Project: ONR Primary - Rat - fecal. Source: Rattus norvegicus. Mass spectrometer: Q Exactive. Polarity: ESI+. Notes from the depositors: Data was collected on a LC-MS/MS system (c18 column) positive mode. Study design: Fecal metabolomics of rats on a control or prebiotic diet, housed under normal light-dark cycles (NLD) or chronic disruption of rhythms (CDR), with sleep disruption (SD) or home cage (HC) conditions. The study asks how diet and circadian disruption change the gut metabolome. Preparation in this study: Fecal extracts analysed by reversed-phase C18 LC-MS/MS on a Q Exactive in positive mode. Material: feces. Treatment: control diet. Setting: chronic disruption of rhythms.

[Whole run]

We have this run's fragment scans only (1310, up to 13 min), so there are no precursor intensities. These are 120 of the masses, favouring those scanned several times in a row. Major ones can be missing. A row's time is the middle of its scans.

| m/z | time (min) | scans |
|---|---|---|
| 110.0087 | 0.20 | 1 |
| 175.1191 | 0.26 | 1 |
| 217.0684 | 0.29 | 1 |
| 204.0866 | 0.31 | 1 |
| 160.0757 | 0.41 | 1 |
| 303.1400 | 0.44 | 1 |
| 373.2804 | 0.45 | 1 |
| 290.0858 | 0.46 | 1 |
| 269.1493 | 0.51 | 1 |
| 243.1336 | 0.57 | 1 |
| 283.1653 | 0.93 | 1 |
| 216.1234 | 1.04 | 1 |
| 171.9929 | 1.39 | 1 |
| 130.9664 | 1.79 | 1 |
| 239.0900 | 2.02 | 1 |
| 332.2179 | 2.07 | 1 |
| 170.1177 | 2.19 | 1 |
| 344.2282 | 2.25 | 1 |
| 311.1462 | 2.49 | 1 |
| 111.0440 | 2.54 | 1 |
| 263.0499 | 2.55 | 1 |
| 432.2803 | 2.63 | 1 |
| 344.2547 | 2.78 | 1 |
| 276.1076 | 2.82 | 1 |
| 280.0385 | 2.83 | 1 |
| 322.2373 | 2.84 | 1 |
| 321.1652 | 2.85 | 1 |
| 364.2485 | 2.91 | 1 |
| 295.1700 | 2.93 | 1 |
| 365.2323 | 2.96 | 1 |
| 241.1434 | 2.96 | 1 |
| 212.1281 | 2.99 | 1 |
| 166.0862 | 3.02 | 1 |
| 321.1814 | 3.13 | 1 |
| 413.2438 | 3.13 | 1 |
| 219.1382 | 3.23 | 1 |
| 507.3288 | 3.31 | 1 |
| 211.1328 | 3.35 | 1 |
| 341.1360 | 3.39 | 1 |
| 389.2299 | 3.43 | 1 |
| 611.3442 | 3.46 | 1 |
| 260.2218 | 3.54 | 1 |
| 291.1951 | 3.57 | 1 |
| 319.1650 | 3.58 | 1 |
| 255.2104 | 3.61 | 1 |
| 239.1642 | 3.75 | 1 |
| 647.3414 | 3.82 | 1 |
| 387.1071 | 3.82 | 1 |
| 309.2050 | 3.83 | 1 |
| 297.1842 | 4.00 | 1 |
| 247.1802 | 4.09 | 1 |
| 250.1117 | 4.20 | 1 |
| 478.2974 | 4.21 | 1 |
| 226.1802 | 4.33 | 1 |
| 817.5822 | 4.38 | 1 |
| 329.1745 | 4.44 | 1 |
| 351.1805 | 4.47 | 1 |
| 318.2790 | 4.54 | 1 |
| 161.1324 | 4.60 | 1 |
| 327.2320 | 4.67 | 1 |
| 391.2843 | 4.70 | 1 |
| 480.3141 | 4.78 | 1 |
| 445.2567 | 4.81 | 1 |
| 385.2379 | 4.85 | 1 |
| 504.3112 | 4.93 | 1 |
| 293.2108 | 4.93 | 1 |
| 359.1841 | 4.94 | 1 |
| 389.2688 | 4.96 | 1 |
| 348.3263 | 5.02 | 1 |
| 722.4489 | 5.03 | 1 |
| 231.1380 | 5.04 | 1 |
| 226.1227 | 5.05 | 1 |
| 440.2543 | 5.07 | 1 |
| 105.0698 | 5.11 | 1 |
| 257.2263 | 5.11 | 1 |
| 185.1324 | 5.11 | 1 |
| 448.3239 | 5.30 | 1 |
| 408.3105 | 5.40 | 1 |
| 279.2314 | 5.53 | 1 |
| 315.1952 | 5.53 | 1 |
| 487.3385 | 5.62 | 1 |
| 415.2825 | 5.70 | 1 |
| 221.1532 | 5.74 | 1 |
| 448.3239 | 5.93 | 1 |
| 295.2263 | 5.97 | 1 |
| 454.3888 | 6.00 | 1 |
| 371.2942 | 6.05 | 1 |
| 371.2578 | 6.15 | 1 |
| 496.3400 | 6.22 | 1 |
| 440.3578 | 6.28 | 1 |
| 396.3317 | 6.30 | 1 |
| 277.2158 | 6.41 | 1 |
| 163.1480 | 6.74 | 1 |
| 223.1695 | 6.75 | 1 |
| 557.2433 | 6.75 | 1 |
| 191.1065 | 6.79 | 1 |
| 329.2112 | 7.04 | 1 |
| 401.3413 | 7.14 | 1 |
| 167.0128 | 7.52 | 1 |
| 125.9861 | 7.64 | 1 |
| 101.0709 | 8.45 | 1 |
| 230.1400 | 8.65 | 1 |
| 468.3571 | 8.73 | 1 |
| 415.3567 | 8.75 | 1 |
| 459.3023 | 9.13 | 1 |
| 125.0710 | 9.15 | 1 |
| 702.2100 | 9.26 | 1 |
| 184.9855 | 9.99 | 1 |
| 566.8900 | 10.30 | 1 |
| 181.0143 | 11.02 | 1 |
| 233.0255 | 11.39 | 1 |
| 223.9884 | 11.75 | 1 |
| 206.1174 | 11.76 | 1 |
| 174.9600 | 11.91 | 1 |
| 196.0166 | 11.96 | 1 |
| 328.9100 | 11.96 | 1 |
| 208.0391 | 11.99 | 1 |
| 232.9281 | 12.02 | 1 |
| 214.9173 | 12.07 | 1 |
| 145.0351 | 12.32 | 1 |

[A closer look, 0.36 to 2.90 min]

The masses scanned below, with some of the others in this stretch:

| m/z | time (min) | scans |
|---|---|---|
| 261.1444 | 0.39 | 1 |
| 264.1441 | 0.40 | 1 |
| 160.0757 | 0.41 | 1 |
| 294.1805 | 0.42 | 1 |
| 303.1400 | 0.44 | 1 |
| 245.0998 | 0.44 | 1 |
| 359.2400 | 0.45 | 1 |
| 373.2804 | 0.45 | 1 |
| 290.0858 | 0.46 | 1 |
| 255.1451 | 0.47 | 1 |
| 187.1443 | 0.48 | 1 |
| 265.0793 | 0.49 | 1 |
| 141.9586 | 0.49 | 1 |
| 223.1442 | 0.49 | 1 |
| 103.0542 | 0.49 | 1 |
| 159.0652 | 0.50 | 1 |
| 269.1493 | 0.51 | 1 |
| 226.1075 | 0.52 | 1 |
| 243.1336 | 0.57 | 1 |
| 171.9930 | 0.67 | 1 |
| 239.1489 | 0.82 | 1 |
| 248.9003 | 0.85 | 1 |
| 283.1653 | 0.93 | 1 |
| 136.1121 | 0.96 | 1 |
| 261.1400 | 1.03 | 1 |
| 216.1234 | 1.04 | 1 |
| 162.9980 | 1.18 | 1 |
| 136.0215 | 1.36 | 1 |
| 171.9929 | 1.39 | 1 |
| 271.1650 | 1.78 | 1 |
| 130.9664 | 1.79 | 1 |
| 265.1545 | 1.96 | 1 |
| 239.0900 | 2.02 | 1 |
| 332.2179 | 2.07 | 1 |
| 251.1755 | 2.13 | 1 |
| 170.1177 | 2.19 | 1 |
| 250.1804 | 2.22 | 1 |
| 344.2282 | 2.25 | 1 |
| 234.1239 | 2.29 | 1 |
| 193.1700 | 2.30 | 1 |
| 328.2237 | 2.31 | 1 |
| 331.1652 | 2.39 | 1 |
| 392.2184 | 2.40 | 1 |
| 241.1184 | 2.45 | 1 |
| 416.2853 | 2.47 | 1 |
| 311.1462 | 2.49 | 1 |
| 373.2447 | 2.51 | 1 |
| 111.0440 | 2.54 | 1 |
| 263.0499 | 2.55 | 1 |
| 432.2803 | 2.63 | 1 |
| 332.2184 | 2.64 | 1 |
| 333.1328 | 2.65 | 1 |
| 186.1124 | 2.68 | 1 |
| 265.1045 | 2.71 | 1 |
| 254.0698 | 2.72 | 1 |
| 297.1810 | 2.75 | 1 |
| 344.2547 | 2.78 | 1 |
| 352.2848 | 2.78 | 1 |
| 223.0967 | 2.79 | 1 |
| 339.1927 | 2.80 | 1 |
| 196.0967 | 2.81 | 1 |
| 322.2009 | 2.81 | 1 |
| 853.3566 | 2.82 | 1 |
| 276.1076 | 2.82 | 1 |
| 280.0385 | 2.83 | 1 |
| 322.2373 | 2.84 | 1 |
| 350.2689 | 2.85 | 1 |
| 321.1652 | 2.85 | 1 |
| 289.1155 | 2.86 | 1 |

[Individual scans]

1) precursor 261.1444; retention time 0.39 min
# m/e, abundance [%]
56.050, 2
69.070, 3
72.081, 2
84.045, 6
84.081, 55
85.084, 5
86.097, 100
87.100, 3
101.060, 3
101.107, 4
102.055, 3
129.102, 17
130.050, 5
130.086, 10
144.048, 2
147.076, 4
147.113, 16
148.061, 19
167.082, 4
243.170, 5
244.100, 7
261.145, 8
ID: Formula C11H20N2O5, ion [M+H]+. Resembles Leu-Glu (CC(C)CC(N)C(=O)NC(CCC(=O)O)C(=O)O) but not peak for peak; possibly an isomer. Class: Organic acids and derivatives > Carboxylic acids and derivatives.
Annotated peaks:
  261.145 C11H21N2O5+ (precursor)
  148.061 C5H10NO4+ (loss of C6H11NO)
  147.113 C6H15N2O2+ (loss of C5H6O3)
  147.076 C5H11N2O3+ (loss of C6H10O2)
  130.086 C6H12NO2+ (loss of C5H9NO3)
  130.050 C5H8NO3+ (loss of C6H13NO2)
  129.102 C6H13N2O+ (loss of C5H8O4)
  102.055 C4H8NO2+ (loss of C7H13NO3)
  86.097 C5H12N+ (loss of C6H9NO5)
  84.081 C5H10N+ (loss of C6H11NO5)
  84.045 C4H6NO+ (loss of C7H15NO4)
  72.081 C4H10N+ (loss of C7H11NO5)
  69.070 C5H9+ (loss of C6H12N2O5)

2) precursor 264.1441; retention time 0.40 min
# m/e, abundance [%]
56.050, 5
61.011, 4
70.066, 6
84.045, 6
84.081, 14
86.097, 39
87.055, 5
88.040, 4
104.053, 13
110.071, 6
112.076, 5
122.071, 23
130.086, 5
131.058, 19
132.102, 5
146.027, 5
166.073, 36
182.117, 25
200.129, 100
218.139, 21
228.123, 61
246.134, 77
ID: Likely formula C11H21NO6 ([M+H]+, ion C11H22NO6+).
Candidates for C11H21NO6 [M+H]+, with the chance of each:
  CC(C)CC(NCC(=O)C(O)C(O)CO)C(=O)O, p=0.42
  CC(C)CC(NCC1(O)OCC(O)C1O)C(=O)O (in silico), p=0.06
  CCC(C)C(NCC(=O)C(O)C(O)CO)C(=O)O, p=0.04
  something else, p=0.48
Annotated peaks:
  246.134 C11H20NO5+ (loss of H2O)
  228.123 C11H18NO4+ (loss of 2 H2O)
  218.139 C10H20NO4+ (loss of CH2O2)
  200.129 C10H18NO3+ (loss of CH2O2 + H2O)
  182.117 C10H16NO2+
  132.102 C6H14NO2+ (loss of C5H8O4)
  130.086 C6H12NO2+ (loss of C5H10O4)
  112.076 C6H10NO+ (loss of C5H12O5)
  88.040 C3H6NO2+ (loss of C8H16O4)
  86.097 C5H12N+ (loss of C6H10O6)
  84.081 C5H10N+ (loss of C6H12O6)
  84.045 C4H6NO+ (loss of C7H16O5)
  70.066 C4H8N+ (loss of C7H14O6)
  56.050 C3H6N+

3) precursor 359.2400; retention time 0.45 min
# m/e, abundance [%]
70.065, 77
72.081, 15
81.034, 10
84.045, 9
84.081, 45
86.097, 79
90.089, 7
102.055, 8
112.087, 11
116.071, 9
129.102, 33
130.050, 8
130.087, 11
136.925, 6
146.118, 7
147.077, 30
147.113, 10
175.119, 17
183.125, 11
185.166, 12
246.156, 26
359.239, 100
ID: Likely formula C15H30N6O4 ([M+H]+, ion C15H31N6O4+). Class: Polypeptides.
Annotated peaks:
  359.239 C15H31N6O4+ (precursor)
  246.156 C9H20N5O3+ (loss of C6H11NO)
  185.166 C10H21N2O+ (loss of C5H10N4O3)
  183.125 C8H15N4O+ (loss of C7H16N2O3)
  175.119 C6H15N4O2+ (loss of C9H16N2O2)
  147.113 C6H15N2O2+
  147.077 C5H11N2O3+
  146.118 C7H16NO2+
  130.087 C6H12NO2+
  130.050 C5H8NO3+
  129.102 C6H13N2O+
  116.071 C5H10NO2+
  112.087 C5H10N3+
  102.055 C4H8NO2+
  86.097 C5H12N+
  84.081 C5H10N+
  84.045 C4H6NO+
  81.034 C5H5O+
  72.081 C4H10N+
  70.065 C4H8N+

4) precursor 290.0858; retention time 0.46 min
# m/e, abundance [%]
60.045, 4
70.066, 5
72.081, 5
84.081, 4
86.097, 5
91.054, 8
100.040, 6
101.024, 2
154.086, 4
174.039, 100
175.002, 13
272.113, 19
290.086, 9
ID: Likely formula C10H13N5O4 ([M+Na]+, ion C10H13N5NaO4+).
Candidates for C10H13N5O4 [M+Na]+, with the chance of each:
  2'-Deoxyguanosine, N=c1nc(O)c2ncn(C3CC(O)C(CO)O3)c2[nH]1, p=0.15
  Nc1nc(=O)c2ncn(C3OC(CO)CC3O)c2[nH]1, p=0.04
  something else, p=0.81
Annotated peaks:
  290.086 C10H13N5NaO4+ (precursor)
  174.039 C5H5N5NaO+ (loss of C5H8O3)
  154.086 C8H12NO2+ (loss of C2HN4NaO2)
  100.040 C4H6NO2+ (loss of C6H7N4NaO2)
  91.054 C7H7+ (loss of C3H6N5NaO4)
  72.081 C4H10N+
  70.066 C4H8N+

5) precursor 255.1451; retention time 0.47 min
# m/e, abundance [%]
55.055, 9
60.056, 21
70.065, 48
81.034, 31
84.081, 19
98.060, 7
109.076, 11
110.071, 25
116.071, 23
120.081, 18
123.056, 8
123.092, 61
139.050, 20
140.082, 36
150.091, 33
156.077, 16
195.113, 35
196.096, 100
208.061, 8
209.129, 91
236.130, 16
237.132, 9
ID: Candidate ion formulas, none certain: C11H19N4O3+, score 0.89. Top candidate: [M+H]+ of C11H18N4O3. Assuming C11H19N4O3+: assigned ions: 196.096 C10H14NO3+, 195.113 C10H15N2O2+, 156.077 C6H10N3O2+, 150.091 C9H12NO+, 140.082 C6H10N3O+, 139.050 C6H7N2O2+, 123.092 C7H11N2+, 123.056 C6H7N2O+, 120.081 C8H10N+, 116.071 C5H10NO2+, 110.071 C5H8N3+, 109.076 C6H9N2+, 98.060 C5H8NO+, 84.081 C5H10N+, 81.034 C5H5O+, 70.065 C4H8N+, 55.055 C4H7+.

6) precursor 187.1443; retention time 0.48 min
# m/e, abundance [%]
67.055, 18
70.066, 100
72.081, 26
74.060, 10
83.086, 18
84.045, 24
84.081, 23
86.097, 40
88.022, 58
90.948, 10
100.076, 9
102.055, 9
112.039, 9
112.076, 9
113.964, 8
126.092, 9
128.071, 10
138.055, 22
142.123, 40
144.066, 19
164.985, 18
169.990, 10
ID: Best ion formula, uncertain: C9H19N2O2+. Possibly formed in the source.
Annotated peaks:
  142.123 C8H16NO+ (loss of CH3NO)
  128.071 C6H10NO2+ (loss of C3H9N)
  126.092 C7H12NO+ (loss of C2H7NO)
  112.076 C6H10NO+ (loss of C3H9NO)
  102.055 C4H8NO2+ (loss of C5H11N)
  100.076 C5H10NO+ (loss of C4H9NO)
  86.097 C5H12N+ (loss of C4H7NO2)
  84.081 C5H10N+ (loss of C4H9NO2)
  84.045 C4H6NO+ (loss of C5H13NO)
  83.086 C6H11+ (loss of C3H8N2O2)
  74.060 C3H8NO+ (loss of C6H11NO)
  72.081 C4H10N+ (loss of C5H9NO2)
  70.066 C4H8N+ (loss of C5H11NO2)
  67.055 C5H7+ (loss of C4H12N2O2)

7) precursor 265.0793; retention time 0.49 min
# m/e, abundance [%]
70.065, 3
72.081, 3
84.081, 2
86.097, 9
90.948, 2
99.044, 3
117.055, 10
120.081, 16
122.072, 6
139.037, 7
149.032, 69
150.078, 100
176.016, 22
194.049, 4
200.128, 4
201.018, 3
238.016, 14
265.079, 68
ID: [M+Na]+ of C10H14N2O5, probably Thymidine, Cc1cn(C2CC(O)C(CO)O2)c(=O)[nH]c1=O.

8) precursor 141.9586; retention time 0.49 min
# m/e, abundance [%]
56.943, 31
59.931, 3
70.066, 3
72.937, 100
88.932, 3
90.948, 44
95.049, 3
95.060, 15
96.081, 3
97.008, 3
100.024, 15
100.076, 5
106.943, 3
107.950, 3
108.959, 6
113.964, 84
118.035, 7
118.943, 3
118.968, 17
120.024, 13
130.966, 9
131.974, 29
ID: Likely inorganic or metal-containing ion.

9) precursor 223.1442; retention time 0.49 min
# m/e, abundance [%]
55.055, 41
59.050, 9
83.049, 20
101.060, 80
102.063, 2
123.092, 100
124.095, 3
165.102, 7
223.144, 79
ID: Best ion formula, uncertain: C12H19N2O2+.
Annotated peaks:
  223.144 C12H19N2O2+ (precursor)
  165.102 C9H13N2O+ (loss of C3H6O)
  123.092 C7H11N2+ (loss of C5H8O2)
  101.060 C5H9O2+ (loss of C7H10N2)
  83.049 C5H7O+ (loss of C7H12N2O)
  59.050 C3H7O+ (loss of C9H12N2O)
  55.055 C4H7+ (loss of C8H12N2O2)

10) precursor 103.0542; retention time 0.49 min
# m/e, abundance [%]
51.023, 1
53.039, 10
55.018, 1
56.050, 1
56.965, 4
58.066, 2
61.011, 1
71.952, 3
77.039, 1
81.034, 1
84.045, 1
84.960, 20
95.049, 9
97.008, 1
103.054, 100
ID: Composition C8H7+; not identified further. A better scan would help confirm this.

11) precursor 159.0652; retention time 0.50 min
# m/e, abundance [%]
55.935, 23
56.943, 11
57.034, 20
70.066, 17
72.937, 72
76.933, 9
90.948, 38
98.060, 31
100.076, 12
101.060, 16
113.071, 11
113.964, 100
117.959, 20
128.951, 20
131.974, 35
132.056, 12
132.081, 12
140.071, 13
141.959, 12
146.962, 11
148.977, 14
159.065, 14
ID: Low-mass fragments fit 132.056 C7H6N3+, 113.071 C5H9N2O+, 101.060 C5H9O2+, 98.060 C5H8NO+, 57.034 C3H5O+.

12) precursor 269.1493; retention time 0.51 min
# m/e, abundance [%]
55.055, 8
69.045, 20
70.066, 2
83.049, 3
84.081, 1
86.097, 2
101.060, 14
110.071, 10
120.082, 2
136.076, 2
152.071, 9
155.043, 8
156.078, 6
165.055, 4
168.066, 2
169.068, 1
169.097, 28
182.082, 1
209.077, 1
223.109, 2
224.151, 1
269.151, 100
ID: Best ion formula, uncertain: C13H21N2O4+. Another ion of the same compound would help confirm this.
Annotated peaks:
  269.151 C13H21N2O4+ (precursor)
  182.082 C9H12NO3+ (loss of C4H9NO)
  169.097 C8H13N2O2+ (loss of C5H8O2)
  168.066 C8H10NO3+ (loss of C5H11NO)
  165.055 C9H9O3+ (loss of C4H12N2O)
  152.071 C8H10NO2+ (loss of C5H11NO2)
  136.076 C8H10NO+ (loss of C5H11NO3)
  120.082 C8H10N+ (loss of C5H11NO4)
  101.060 C5H9O2+ (loss of C8H12N2O2)
  86.097 C5H12N+ (loss of C8H9NO4)
  84.081 C5H10N+ (loss of C8H11NO4)
  83.049 C5H7O+ (loss of C8H14N2O3)
  70.066 C4H8N+ (loss of C9H13NO4)
  69.045 C3H5N2+
  55.055 C4H7+

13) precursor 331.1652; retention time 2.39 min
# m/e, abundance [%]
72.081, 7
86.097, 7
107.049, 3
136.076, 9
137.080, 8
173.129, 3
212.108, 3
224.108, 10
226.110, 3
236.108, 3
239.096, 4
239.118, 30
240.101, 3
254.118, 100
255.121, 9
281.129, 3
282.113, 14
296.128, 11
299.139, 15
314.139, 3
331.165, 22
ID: Best ion formula, uncertain: C18H23N2O4+.
Annotated peaks:
  331.165 C18H23N2O4+ (precursor)
  299.139 C17H19N2O3+ (loss of CH4O)
  296.128 C18H18NO3+ (loss of H2O + NH3)
  282.113 C17H16NO3+
  254.118 C16H16NO2+ (loss of C2H7NO2)
  239.118 C15H15N2O+ (loss of C3H8O3)
  224.108 C15H14NO+ (loss of C3H9NO3)
  136.076 C8H10NO+ (loss of C10H13NO3)
  86.097 C5H12N+
  72.081 C4H10N+

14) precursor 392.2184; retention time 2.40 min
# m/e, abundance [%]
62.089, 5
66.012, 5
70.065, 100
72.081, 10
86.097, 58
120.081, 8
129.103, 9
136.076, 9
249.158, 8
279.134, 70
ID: Likely formula C20H29N3O5 ([M+H]+, ion C20H30N3O5+).
Candidates for C20H29N3O5 [M+H]+, with the chance of each:
  Ile-Pro-Tyr, CCC(C)C(N)C(=O)N1CCCC1C(=O)NC(Cc1ccc(O)cc1)C(=O)O, p=0.07
  Leu-Pro-Tyr, CC(C)CC(N)C(=O)N1CCCC1C(=O)NC(Cc1ccc(O)cc1)C(=O)O, p=0.06
  something else, p=0.87
Annotated peaks:
  279.134 C14H19N2O4+ (loss of C6H11NO)
  136.076 C8H10NO+
  129.103 C6H13N2O+
  120.081 C8H10N+
  86.097 C5H12N+
  72.081 C4H10N+
  70.065 C4H8N+

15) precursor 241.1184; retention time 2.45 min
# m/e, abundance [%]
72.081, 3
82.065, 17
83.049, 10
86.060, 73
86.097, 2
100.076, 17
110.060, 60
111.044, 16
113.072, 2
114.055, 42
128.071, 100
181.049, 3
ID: Composition C11H17N2O4+; not identified further.
Annotated peaks:
  128.071 C6H10NO2+ (loss of C5H7NO2)
  114.055 C5H8NO2+ (loss of C6H9NO2)
  111.044 C6H7O2+ (loss of C5H10N2O2)
  110.060 C6H8NO+ (loss of C5H9NO3)
  100.076 C5H10NO+ (loss of C6H7NO3)
  86.060 C4H8NO+ (loss of C7H9NO3)
  83.049 C5H7O+ (loss of C6H10N2O3)
  82.065 C5H8N+ (loss of C6H9NO4)

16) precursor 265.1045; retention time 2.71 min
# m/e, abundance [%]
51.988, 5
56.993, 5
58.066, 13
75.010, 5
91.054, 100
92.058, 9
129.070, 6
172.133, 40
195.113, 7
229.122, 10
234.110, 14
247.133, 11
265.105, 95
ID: Composition C12H18NaO5+; not identified further. Another ion of the same compound would help confirm this.
Annotated peaks:
  265.105 C12H18NaO5+ (precursor)
  129.070 C10H9+
  91.054 C7H7+ (loss of C5H11NaO5)

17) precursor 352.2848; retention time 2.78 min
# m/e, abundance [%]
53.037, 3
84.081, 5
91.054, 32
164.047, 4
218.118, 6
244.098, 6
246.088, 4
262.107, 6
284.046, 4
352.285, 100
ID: Composition C21H38NO3+; not identified further. A better scan would help confirm this.
Annotated peaks:
  352.285 C21H38NO3+ (precursor)
  91.054 C7H7+
  84.081 C5H10N+

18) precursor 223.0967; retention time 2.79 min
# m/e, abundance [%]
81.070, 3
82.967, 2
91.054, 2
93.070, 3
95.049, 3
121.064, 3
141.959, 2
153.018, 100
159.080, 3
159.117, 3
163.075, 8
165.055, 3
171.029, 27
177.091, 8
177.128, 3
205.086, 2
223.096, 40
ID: Likely formula C12H14O4 ([M+H]+, ion C12H15O4+).
Candidates for C12H14O4 [M+H]+, with the chance of each:
  7-methyl-2-propyl-2,3-dihydropyrano[4,3-b]pyran-4,5-dione, CCCC1CC(=O)c2c(cc(C)oc2=O)O1, p=0.22
  4-hydroxy-6-methyl-3-[(E)-4-methylpent-2-enoyl]pyran-2-one, Cc1cc(O)c(C(=O)C=CC(C)C)c(=O)o1, p=0.19
  5,7-dihydroxy-2-propyl-2,3-dihydrochromen-4-one, CCCC1CC(=O)c2c(O)cc(O)cc2O1, p=0.07
  3-hex-2-enoyl-4-hydroxy-6-methylpyran-2-one, CCCC=CC(=O)c1c(O)cc(C)oc1=O, p=0.04
  Cc1cc2c(c(=O)o1)C(=O)CC(C(C)C)O2, p=0.03
  something else, p=0.45
Annotated peaks:
  223.096 C12H15O4+ (precursor)
  177.091 C11H13O2+ (loss of CH2O2)
  163.075 C10H11O2+ (loss of C2H4O2)
  153.018 C7H5O4+ (loss of C5H10)

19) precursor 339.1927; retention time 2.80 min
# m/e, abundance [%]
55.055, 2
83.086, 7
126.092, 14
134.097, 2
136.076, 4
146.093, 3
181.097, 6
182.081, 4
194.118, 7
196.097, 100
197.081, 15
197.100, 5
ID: Low-mass fragments fit 126.092 C7H12NO+, 83.086 C6H11+. Candidate ion formulas, none certain: C17H27N2O5+, score 0.08.

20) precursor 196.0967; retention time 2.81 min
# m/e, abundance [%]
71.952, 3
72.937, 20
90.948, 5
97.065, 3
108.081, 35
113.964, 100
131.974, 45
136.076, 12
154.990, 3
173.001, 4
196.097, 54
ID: Composition C10H14NO3+; not identified further. A better scan would help confirm this. Some main peaks are unassigned, so the spectrum may be mixed.

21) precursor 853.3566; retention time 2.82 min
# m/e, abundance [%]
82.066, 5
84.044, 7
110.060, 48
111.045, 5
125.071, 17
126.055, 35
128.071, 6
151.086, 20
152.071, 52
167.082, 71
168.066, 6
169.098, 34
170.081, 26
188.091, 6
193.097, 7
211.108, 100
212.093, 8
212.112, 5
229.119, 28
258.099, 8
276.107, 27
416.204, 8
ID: Best ion formula, uncertain: C35H57N4O20+.
Annotated peaks:
  416.204 C18H30N3O8+
  276.107 C11H18NO7+
  258.099 C11H16NO6+
  229.119 C10H17N2O4+
  212.093 C10H14NO4+
  211.108 C10H15N2O3+
  193.097 C10H13N2O2+
  188.091 C8H14NO4+
  170.081 C8H12NO3+
  169.098 C8H13N2O2+
  168.066 C8H10NO3+
  167.082 C8H11N2O2+
  152.071 C8H10NO2+
  151.086 C8H11N2O+
  128.071 C6H10NO2+
  126.055 C6H8NO2+
  125.071 C6H9N2O+
  111.045 C6H7O2+
  110.060 C6H8NO+
  84.044 C4H6NO+
  82.066 C5H8N+

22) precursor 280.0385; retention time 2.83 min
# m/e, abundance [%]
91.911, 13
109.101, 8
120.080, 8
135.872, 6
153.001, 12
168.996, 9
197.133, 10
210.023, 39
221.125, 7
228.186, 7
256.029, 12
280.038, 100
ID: Low-mass fragments fit 120.080 C8H10N+. Often a marker: 120.080 (phenylalanine immonium); isomers are possible.

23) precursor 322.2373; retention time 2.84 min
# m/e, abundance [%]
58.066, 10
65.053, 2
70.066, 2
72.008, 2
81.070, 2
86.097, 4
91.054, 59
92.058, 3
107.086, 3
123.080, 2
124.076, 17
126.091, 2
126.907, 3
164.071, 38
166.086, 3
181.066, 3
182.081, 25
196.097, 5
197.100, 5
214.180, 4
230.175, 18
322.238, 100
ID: Likely formula C19H32NO3 ([M]+, ion C19H32NO3+).
Candidates for C19H32NO3 [M]+, with the chance of each:
  C[N+](C)(CCCCCCCCC(O)C(=O)O)Cc1ccccc1 (in silico), p=0.20
  something else, p=0.80
Annotated peaks:
  322.238 C19H32NO3+ (precursor)
  230.175 C12H24NO3+ (loss of C7H8)
  214.180 C12H24NO2+ (loss of C7H8O)
  196.097 C10H14NO3+ (loss of C9H18)
  182.081 C9H12NO3+ (loss of C10H20)
  166.086 C9H12NO2+ (loss of C10H20O)
  164.071 C9H10NO2+ (loss of C10H22O)
  124.076 C7H10NO+ (loss of C12H22O2)
  123.080 C8H11O+ (loss of C11H21NO2)
  107.086 C8H11+
  91.054 C7H7+
  86.097 C5H12N+
  81.070 C6H9+
  58.066 C3H8N+

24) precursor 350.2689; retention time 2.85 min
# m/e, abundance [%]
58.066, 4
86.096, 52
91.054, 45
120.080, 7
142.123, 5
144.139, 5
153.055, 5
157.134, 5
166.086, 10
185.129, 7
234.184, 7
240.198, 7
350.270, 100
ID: Likely formula C21H36NO3 ([M]+, ion C21H36NO3+).
Candidates for C21H36NO3 [M]+, with the chance of each:
  C[N+](C)(CCCCCCCCCCC(O)C(=O)O)Cc1ccccc1 (in silico), p=0.19
  something else, p=0.81
Annotated peaks:
  350.270 C21H36NO3+ (precursor)
  234.184 C15H24NO+ (loss of C6H12O2)
  166.086 C9H12NO2+ (loss of C12H24O)
  153.055 C8H9O3+ (loss of C13H27N)
  144.139 C8H18NO+
  142.123 C8H16NO+
  120.080 C8H10N+
  91.054 C7H7+
  86.096 C5H12N+
  58.066 C3H8N+

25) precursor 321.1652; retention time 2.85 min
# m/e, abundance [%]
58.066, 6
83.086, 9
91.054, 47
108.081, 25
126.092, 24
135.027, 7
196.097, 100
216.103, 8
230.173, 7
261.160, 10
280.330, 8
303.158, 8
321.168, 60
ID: Candidate ion formulas, none certain: C13H25N2O7+, score 0.90. Top candidate: [M+H]+ of C13H24N2O7. Assuming C13H25N2O7+: fragment formulas: 196.097 C10H14NO3+, 126.092 C7H12NO+, 108.081 C7H10N+, 91.054 C7H7+, 83.086 C6H11+, 58.066 C3H8N+.

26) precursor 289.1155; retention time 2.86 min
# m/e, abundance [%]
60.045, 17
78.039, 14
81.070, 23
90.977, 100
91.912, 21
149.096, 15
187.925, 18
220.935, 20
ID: Composition C13H18N2NaO4+; not identified further. Another ion of the same compound would help confirm this.

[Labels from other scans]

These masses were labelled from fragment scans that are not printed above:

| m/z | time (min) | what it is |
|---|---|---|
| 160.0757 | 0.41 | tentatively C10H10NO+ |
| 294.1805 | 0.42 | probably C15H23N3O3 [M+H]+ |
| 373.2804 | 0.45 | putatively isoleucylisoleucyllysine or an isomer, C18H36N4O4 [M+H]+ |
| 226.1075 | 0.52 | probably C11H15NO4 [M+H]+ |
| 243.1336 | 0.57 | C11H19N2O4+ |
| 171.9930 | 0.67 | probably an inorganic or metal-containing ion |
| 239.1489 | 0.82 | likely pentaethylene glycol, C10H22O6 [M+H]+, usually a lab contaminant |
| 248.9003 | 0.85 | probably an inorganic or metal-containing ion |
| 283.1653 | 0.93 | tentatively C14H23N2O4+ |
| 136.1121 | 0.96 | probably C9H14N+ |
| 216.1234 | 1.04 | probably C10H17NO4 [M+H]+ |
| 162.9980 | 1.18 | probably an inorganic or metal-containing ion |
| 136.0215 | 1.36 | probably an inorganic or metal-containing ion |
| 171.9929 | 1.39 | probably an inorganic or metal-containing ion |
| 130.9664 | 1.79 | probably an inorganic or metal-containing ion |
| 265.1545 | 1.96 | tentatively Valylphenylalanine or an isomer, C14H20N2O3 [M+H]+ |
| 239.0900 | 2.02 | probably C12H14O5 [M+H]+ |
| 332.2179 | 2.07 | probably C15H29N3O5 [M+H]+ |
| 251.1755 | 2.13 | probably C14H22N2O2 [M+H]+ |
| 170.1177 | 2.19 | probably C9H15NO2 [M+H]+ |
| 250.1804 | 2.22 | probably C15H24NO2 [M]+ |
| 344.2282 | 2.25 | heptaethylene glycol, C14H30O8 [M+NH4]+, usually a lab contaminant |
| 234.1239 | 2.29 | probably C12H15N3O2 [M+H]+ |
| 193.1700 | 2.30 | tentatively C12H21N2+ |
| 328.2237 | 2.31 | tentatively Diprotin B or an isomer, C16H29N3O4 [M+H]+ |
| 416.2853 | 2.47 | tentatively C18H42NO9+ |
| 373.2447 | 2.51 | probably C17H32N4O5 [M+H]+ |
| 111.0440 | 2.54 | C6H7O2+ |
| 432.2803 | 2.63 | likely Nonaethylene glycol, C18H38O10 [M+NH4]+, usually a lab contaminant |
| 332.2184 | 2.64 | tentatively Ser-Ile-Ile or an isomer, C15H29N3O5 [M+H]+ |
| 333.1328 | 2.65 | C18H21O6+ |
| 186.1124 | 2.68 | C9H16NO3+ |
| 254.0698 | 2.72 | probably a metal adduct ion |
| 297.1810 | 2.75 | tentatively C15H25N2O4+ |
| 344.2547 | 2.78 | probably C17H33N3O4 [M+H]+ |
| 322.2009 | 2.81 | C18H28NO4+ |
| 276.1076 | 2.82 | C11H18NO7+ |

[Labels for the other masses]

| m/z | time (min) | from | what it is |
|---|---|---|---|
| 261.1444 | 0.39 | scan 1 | tentatively Leu-Glu or an isomer, C11H20N2O5 [M+H]+ |
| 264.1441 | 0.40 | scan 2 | probably C11H21NO6 [M+H]+ |
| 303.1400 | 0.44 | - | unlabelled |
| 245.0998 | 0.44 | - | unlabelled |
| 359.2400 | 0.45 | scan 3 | probably C15H30N6O4 [M+H]+ |
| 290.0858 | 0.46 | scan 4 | probably C10H13N5O4 [M+Na]+ |
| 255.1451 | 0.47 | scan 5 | unlabelled |
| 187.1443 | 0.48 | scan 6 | tentatively C9H19N2O2+ |
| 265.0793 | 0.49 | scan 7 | likely Thymidine, C10H14N2O5 [M+Na]+ |
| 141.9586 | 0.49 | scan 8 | probably an inorganic or metal-containing ion |
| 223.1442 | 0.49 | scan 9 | tentatively C12H19N2O2+ |
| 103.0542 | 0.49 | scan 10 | probably C8H7+ |
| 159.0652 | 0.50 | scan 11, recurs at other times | unlabelled (perhaps background, or a peak's tail) |
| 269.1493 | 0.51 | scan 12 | tentatively C13H21N2O4+ |
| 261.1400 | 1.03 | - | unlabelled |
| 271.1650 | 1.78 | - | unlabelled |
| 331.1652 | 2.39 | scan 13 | tentatively C18H23N2O4+ |
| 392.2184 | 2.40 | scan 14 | probably C20H29N3O5 [M+H]+ |
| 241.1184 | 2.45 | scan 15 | C11H17N2O4+ |
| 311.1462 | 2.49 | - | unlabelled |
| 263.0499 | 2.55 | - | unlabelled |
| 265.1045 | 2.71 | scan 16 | probably C12H18NaO5+ |
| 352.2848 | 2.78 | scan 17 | probably C21H38NO3+ |
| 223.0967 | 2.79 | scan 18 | probably C12H14O4 [M+H]+ |
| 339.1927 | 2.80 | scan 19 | unlabelled |
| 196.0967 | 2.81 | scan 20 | probably C10H14NO3+ (the spectrum may be mixed) |
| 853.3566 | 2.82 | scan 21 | tentatively C35H57N4O20+ |
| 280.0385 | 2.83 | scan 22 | unlabelled |
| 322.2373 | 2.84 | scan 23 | probably C19H32NO3 [M]+ |
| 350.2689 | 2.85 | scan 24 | probably C21H36NO3 [M]+ |
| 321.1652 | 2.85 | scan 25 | unlabelled |
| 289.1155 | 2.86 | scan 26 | probably C13H18N2NaO4+ |